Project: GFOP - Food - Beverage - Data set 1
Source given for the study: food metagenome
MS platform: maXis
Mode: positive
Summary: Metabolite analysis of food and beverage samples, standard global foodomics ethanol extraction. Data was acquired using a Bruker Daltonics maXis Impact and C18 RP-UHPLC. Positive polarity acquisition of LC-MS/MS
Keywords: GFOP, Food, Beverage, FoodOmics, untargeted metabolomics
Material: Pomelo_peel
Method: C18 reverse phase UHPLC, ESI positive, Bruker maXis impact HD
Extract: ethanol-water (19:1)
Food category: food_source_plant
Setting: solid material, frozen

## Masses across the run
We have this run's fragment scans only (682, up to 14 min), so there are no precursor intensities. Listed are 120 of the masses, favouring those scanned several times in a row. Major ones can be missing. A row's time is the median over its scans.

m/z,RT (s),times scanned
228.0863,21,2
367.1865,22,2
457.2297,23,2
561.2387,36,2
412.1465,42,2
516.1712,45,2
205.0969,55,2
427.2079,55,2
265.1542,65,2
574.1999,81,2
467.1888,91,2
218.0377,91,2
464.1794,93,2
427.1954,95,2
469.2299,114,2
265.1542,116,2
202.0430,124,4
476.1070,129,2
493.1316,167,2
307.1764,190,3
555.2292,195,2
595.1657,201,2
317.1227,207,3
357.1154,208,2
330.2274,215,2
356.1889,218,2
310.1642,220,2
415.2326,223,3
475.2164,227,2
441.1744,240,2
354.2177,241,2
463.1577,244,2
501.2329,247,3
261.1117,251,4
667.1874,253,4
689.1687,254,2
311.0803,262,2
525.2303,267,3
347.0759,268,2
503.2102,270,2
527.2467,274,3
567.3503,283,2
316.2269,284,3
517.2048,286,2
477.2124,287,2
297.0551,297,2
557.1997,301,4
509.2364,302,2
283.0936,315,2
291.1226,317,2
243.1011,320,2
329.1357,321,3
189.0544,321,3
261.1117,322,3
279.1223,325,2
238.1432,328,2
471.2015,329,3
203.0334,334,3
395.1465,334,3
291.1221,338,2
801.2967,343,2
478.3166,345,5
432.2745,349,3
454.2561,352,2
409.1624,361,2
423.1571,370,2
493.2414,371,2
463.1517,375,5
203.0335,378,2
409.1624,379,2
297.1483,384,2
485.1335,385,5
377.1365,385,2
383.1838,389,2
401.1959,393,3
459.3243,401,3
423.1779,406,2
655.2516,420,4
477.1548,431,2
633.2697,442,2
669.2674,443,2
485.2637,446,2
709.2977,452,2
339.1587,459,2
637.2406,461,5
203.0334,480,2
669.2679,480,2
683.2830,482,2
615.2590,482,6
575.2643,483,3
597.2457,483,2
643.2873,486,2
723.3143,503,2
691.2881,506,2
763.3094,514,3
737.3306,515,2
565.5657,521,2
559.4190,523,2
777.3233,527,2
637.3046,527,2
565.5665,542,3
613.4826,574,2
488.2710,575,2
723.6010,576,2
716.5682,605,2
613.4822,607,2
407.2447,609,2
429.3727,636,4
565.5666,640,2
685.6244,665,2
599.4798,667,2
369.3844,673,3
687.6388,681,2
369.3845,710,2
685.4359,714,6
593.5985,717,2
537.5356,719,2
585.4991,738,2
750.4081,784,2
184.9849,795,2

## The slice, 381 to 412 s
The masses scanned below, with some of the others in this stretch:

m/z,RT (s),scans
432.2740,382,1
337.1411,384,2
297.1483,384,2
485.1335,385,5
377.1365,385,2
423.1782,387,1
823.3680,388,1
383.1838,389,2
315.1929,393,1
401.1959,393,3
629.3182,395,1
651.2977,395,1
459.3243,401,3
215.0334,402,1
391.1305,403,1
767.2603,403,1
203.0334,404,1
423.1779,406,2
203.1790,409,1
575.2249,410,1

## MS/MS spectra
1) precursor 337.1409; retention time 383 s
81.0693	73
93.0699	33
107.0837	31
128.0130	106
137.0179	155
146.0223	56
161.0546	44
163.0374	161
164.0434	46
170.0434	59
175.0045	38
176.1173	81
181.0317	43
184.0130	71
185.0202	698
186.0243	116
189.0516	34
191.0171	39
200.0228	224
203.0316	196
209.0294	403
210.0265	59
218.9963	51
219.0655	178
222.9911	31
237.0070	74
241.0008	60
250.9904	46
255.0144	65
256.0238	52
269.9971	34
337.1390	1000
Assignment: Likely Anisocoumarin h, CC(C)=CC(O)CC(C)=CCOc1ccc2ccc(=O)oc2c1 or a close isomer (C19H22O4, [M+Na]+). Estimated probability 0.74.
Peak assignments:
  81.0693: C6H9+
  93.0699: C7H9+
  184.0130: C9H5NaO3+•
  185.0202: C9H6NaO3+ (C10H16O lost)
  189.0516: C9H10NaO3+ (C10H12O lost)
  203.0316: C9H8NaO4+ (C10H14 lost)
  219.0655: C12H11O4+ (C7H11Na lost)
  337.1390: precursor

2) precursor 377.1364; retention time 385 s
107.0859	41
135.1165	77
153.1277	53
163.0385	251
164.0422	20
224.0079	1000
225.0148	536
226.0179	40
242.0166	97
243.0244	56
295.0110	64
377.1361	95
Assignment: Ion C21H22NaO5+, likely [M+Na]+ of C21H22O5; structure open. Estimated probability 0.95. Likely class: Coumarins and derivatives.
Peak assignments:
  107.0859: C8H11+
  135.1165: C10H15+
  153.1277: C10H17O+
  163.0385: C9H7O3+
  225.0148: C11H6NaO4+ (C10H16O lost)
  377.1361: precursor
Ranked candidates for C21H22O5 [M+Na]+:
  CC(=CCOc1c2occc2cc2ccc(=O)oc12)CCC1OC1(C)C 7%
  Epoxybergamottin, CC(=CCOc1c2ccoc2cc2oc(=O)ccc12)CCC1OC1(C)C 7%
  Lansiumarin C, C=C(C)C(O)CCC(C)=CCOc1c2occc2cc2ccc(=O)oc12 5%
  CC(=CCOc1c2occc2cc2ccc(=O)oc12)CCCC1(C)CO1 3%
  CC=C(COc1c2ccoc2cc2oc(=O)ccc12)CC(O)C=C(C)C 3%
  other 75%

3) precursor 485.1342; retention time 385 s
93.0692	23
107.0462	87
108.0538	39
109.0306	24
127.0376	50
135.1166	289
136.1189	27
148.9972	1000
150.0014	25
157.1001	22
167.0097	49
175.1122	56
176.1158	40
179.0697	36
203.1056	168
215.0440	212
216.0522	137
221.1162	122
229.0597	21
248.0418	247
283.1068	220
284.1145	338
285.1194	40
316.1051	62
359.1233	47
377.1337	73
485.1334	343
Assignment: Candidate ion formulas, none certain: C22H26N2NaO7S+ 0.10. By mass alone: 135.1166 C10H15+.

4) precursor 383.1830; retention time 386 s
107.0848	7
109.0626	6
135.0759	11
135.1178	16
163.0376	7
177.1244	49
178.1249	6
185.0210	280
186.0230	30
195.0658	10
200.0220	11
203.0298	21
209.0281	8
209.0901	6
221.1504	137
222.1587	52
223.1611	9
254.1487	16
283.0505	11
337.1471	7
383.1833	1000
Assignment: Ion C21H28NaO5+, likely [M+Na]+ of C21H28O5; structure open. Estimated probability 0.98. Likely class: Coumarins and derivatives.
Peak assignments:
  177.1244: C10H18NaO+
  185.0210: C9H6NaO3+ (C12H22O2 lost)
  221.1504: C12H22NaO2+ (C9H6O3 lost)
  383.1833: precursor
Ranked candidates for C21H28O5 [M+Na]+:
  7'-O-Ethylmarmi, CCOC(C)(C)C(O)CCC(C)=CCOc1ccc2ccc(=O)oc2c1 45%
  CCOC(CCC(C)=CCOc1ccc2ccc(=O)oc2c1)C(C)(C)O (in silico) 3%
  other 52%

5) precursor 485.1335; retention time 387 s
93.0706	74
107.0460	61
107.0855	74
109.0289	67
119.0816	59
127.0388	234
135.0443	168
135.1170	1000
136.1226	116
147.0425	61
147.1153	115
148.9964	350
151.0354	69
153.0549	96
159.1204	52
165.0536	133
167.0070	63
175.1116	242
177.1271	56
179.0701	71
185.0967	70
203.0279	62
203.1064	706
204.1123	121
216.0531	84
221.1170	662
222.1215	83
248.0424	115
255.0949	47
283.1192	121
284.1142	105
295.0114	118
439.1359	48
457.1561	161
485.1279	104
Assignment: By mass alone: 153.0549 C8H9O3+, 135.1170 C10H15+, 127.0388 C6H7O3+, 119.0816 C4H11N2O2+, 109.0289 C6H5O2+, 107.0855 C8H11+.

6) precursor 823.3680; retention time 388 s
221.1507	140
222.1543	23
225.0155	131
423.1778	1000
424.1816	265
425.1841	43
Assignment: Ion C46H56NaO12+, likely [2M+Na]+ of C23H28O6; structure open. This ion alone may not settle the call. Estimated probability 0.79.
Peak assignments:
  221.1507: C12H22NaO2+
  225.0155: C11H6NaO4+

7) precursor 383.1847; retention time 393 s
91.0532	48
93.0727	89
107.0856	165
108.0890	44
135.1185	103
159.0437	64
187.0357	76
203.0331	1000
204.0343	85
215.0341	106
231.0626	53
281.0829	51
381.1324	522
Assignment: Ion C23H27O5+, likely [M+H]+ of C23H26O5; structure open. Estimated probability 0.78.
Peak assignments:
  91.0532: C7H7+
  107.0856: C8H11+
  159.0437: C10H7O2+
  203.0331: C11H7O4+ (C12H20O lost)
  215.0341: C12H7O4+ (C11H20O lost)
Ranked candidates:
  CCOC(C=C(C)C)CC(C)=CCOc1c2ccoc2cc2oc(=O)ccc12 as [M+H]+ 16%
  CCOC(C)(C)C(O)CCC(C)=CCOc1c2ccoc2cc2oc(=O)ccc12 as [M+H-H2O]+ 8%
  CCOC(C)(C)C=CCC(C)=CCOc1c2ccoc2cc2oc(=O)ccc12 as [M+H]+ (in silico) 7%
  other 69%

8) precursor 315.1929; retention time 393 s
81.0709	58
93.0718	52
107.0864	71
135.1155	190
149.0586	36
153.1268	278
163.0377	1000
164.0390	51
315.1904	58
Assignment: The ion is C18H28NaO3+. This ion alone may not settle the call.

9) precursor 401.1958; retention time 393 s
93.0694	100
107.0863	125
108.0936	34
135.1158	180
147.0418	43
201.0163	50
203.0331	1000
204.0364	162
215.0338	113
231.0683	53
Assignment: Tentative composition C23H29O6+. This ion alone may not settle the call. Estimated probability 0.72.
Peak assignments:
  93.0694: C7H9+
  107.0863: C8H11+
  135.1158: C10H15+
  203.0331: C11H7O4+ (C12H22O2 lost)
  215.0338: C12H7O4+ (C11H22O2 lost)

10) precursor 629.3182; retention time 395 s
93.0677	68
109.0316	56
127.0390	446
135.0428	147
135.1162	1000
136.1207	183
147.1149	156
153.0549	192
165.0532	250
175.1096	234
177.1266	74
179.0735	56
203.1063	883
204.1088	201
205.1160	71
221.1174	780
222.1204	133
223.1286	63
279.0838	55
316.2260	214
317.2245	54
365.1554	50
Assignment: By mass alone: 153.0549 C8H9O3+, 135.1162 C10H15+, 127.0390 C6H7O3+.

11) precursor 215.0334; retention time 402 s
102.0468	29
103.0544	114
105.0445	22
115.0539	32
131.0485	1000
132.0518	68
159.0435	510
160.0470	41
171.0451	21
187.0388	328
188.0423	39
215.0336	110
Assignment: Ion C12H7O4+, likely [M+H]+ of C12H6O4; structure open. Estimated probability 0.95.
Peak assignments:
  131.0485: C9H7O+ (C3O3 lost)
  159.0435: C10H7O2+ (C2O2 lost)
  187.0388: C11H7O3+ (CO lost)
  215.0336: precursor
Ranked candidates for C12H6O4 [M+H]+:
  pyrano[3,2-h]chromene-2,9-dione, O=c1ccc2ccc3ccc(=O)oc3c2o1 34%
  7-oxofuro[3,2-g]chromene-2-carbaldehyde, O=Cc1cc2cc3ccc(=O)oc3cc2o1 9%
  4,7-dihydroxyacenaphthylene-1,2-dione, O=C1C(=O)c2cc(O)cc3cc(O)cc1c23 8%
  3-(5-oxofuran-2-ylidene)-1-benzofuran-2-one, O=C1C=CC(=C2C(=O)Oc3ccccc32)O1 7%
  3,7-dimethylidenefuro[2,3-f][1]benzofuran-2,6-dione, C=C1C(=O)Oc2cc3c(cc21)OC(=O)C3=C 4%
  other 38%

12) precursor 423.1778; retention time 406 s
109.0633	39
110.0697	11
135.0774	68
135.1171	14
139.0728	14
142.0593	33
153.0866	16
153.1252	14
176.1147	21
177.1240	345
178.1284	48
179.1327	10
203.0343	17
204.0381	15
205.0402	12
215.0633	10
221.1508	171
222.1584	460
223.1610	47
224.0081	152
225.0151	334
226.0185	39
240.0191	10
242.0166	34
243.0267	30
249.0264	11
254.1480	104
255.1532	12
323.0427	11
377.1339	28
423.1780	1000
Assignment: Ion C23H28NaO6+, likely [M+Na]+ of C23H28O6; structure open. Estimated probability 1.00. Likely class: Coumarins and derivatives.
Peak assignments:
  135.0774: C7H12NaO+
  177.1240: C10H18NaO+
  221.1508: C12H22NaO2+
  225.0151: C11H6NaO4+ (C12H22O2 lost)
  243.0267: C11H8NaO5+ (C12H20O lost)
  377.1339: C21H22NaO5+ (C2H6O lost)
  423.1780: precursor

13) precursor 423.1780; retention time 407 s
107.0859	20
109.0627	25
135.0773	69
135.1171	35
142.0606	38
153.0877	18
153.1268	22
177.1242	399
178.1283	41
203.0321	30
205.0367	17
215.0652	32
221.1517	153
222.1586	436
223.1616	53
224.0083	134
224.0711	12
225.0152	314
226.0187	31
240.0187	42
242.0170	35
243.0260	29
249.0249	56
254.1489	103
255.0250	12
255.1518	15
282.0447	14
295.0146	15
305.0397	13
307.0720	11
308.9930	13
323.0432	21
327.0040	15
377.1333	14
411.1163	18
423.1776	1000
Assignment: Ion C23H28NaO6+, likely [M+Na]+ of C23H28O6; structure open. Estimated probability 0.98.
Peak assignments:
  107.0859: C8H11+
  109.0627: C5H10NaO+
  135.0773: C7H12NaO+
  135.1171: C10H15+
  153.0877: C7H14NaO2+
  153.1268: C10H17O+
  177.1242: C10H18NaO+
  221.1517: C12H22NaO2+
  225.0152: C11H6NaO4+ (C12H22O2 lost)
  243.0260: C11H8NaO5+ (C12H20O lost)
  423.1776: precursor

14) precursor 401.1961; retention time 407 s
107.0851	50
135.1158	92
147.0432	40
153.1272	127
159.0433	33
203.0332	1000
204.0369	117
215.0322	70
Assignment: Ion C23H29O6+, likely [M+H]+ of C23H28O6; structure open. Estimated probability 0.98.
Peak assignments:
  107.0851: C8H11+
  135.1158: C10H15+
  147.0432: C9H7O2+
  153.1272: C10H17O+
  203.0332: C11H7O4+ (C12H22O2 lost)
Ranked candidates for C23H28O6 [M+H]+:
  CCOC(C)(C)C(O)CCC(C)=CCOc1c2ccoc2cc2oc(=O)ccc12 28%
  other 72%

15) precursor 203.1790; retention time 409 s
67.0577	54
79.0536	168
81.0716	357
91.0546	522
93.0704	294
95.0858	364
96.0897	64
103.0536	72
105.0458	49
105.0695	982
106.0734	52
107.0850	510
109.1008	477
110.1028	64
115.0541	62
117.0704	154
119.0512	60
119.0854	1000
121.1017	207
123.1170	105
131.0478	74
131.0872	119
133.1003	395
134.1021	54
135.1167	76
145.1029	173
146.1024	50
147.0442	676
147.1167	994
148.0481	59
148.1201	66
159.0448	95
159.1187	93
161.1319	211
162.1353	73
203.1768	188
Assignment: The ion is C15H23+. Estimated probability 1.00.
Peak assignments:
  79.0536: C6H7+ (C9H16 lost)
  91.0546: C7H7+ (C8H16 lost)
  93.0704: C7H9+ (C8H14 lost)
  95.0858: C7H11+ (C8H12 lost)
  103.0536: C8H7+ (C7H16 lost)
  105.0695: C8H9+ (C7H14 lost)
  107.0850: C8H11+ (C7H12 lost)
  109.1008: C8H13+ (C7H10 lost)
  117.0704: C9H9+ (C6H14 lost)
  119.0854: C9H11+ (C6H12 lost)
  121.1017: C9H13+ (C6H10 lost)
  123.1170: C9H15+ (C6H8 lost)
  133.1003: C10H13+ (C5H10 lost)
  135.1167: C10H15+ (C5H8 lost)
  147.1167: C11H15+ (C4H8 lost)
  161.1319: C12H17+ (C3H6 lost)
  203.1768: precursor

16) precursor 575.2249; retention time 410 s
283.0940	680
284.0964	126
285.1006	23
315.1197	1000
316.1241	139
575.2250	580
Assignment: Tentative composition C31H36NaO9+. Estimated probability 0.72.
Peak assignments:
  283.0940: C15H16NaO4+
  315.1197: C16H20NaO5+
  575.2250: precursor

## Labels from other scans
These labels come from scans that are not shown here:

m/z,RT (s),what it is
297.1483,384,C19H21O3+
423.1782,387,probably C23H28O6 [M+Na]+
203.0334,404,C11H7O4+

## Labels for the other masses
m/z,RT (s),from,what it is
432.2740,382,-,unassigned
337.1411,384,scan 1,"likely Anisocoumarin h or an isomer, C19H22O4 [M+Na]+"
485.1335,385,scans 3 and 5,unassigned
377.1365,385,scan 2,probably C21H22O5 [M+Na]+
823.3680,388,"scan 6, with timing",probably [2M+Na]+ of the molecule that gives 423.1782 (C23H28O6)
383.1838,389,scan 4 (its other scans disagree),probably C21H28O5 [M+Na]+
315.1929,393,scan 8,probably C18H28NaO3+
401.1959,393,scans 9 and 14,probably C23H28O6 [M+H]+
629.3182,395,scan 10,unassigned
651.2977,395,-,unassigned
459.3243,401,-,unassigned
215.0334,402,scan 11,probably C12H6O4 [M+H]+
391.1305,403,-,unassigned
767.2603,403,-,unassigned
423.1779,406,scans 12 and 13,probably C23H28O6 [M+Na]+
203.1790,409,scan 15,C15H23+
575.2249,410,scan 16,tentatively C31H36NaO9+

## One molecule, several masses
- At 387 s, 2 masses probably come from one molecule, C23H28O6: 423.1782 [M+Na]+ and 823.3680 [2M+Na]+.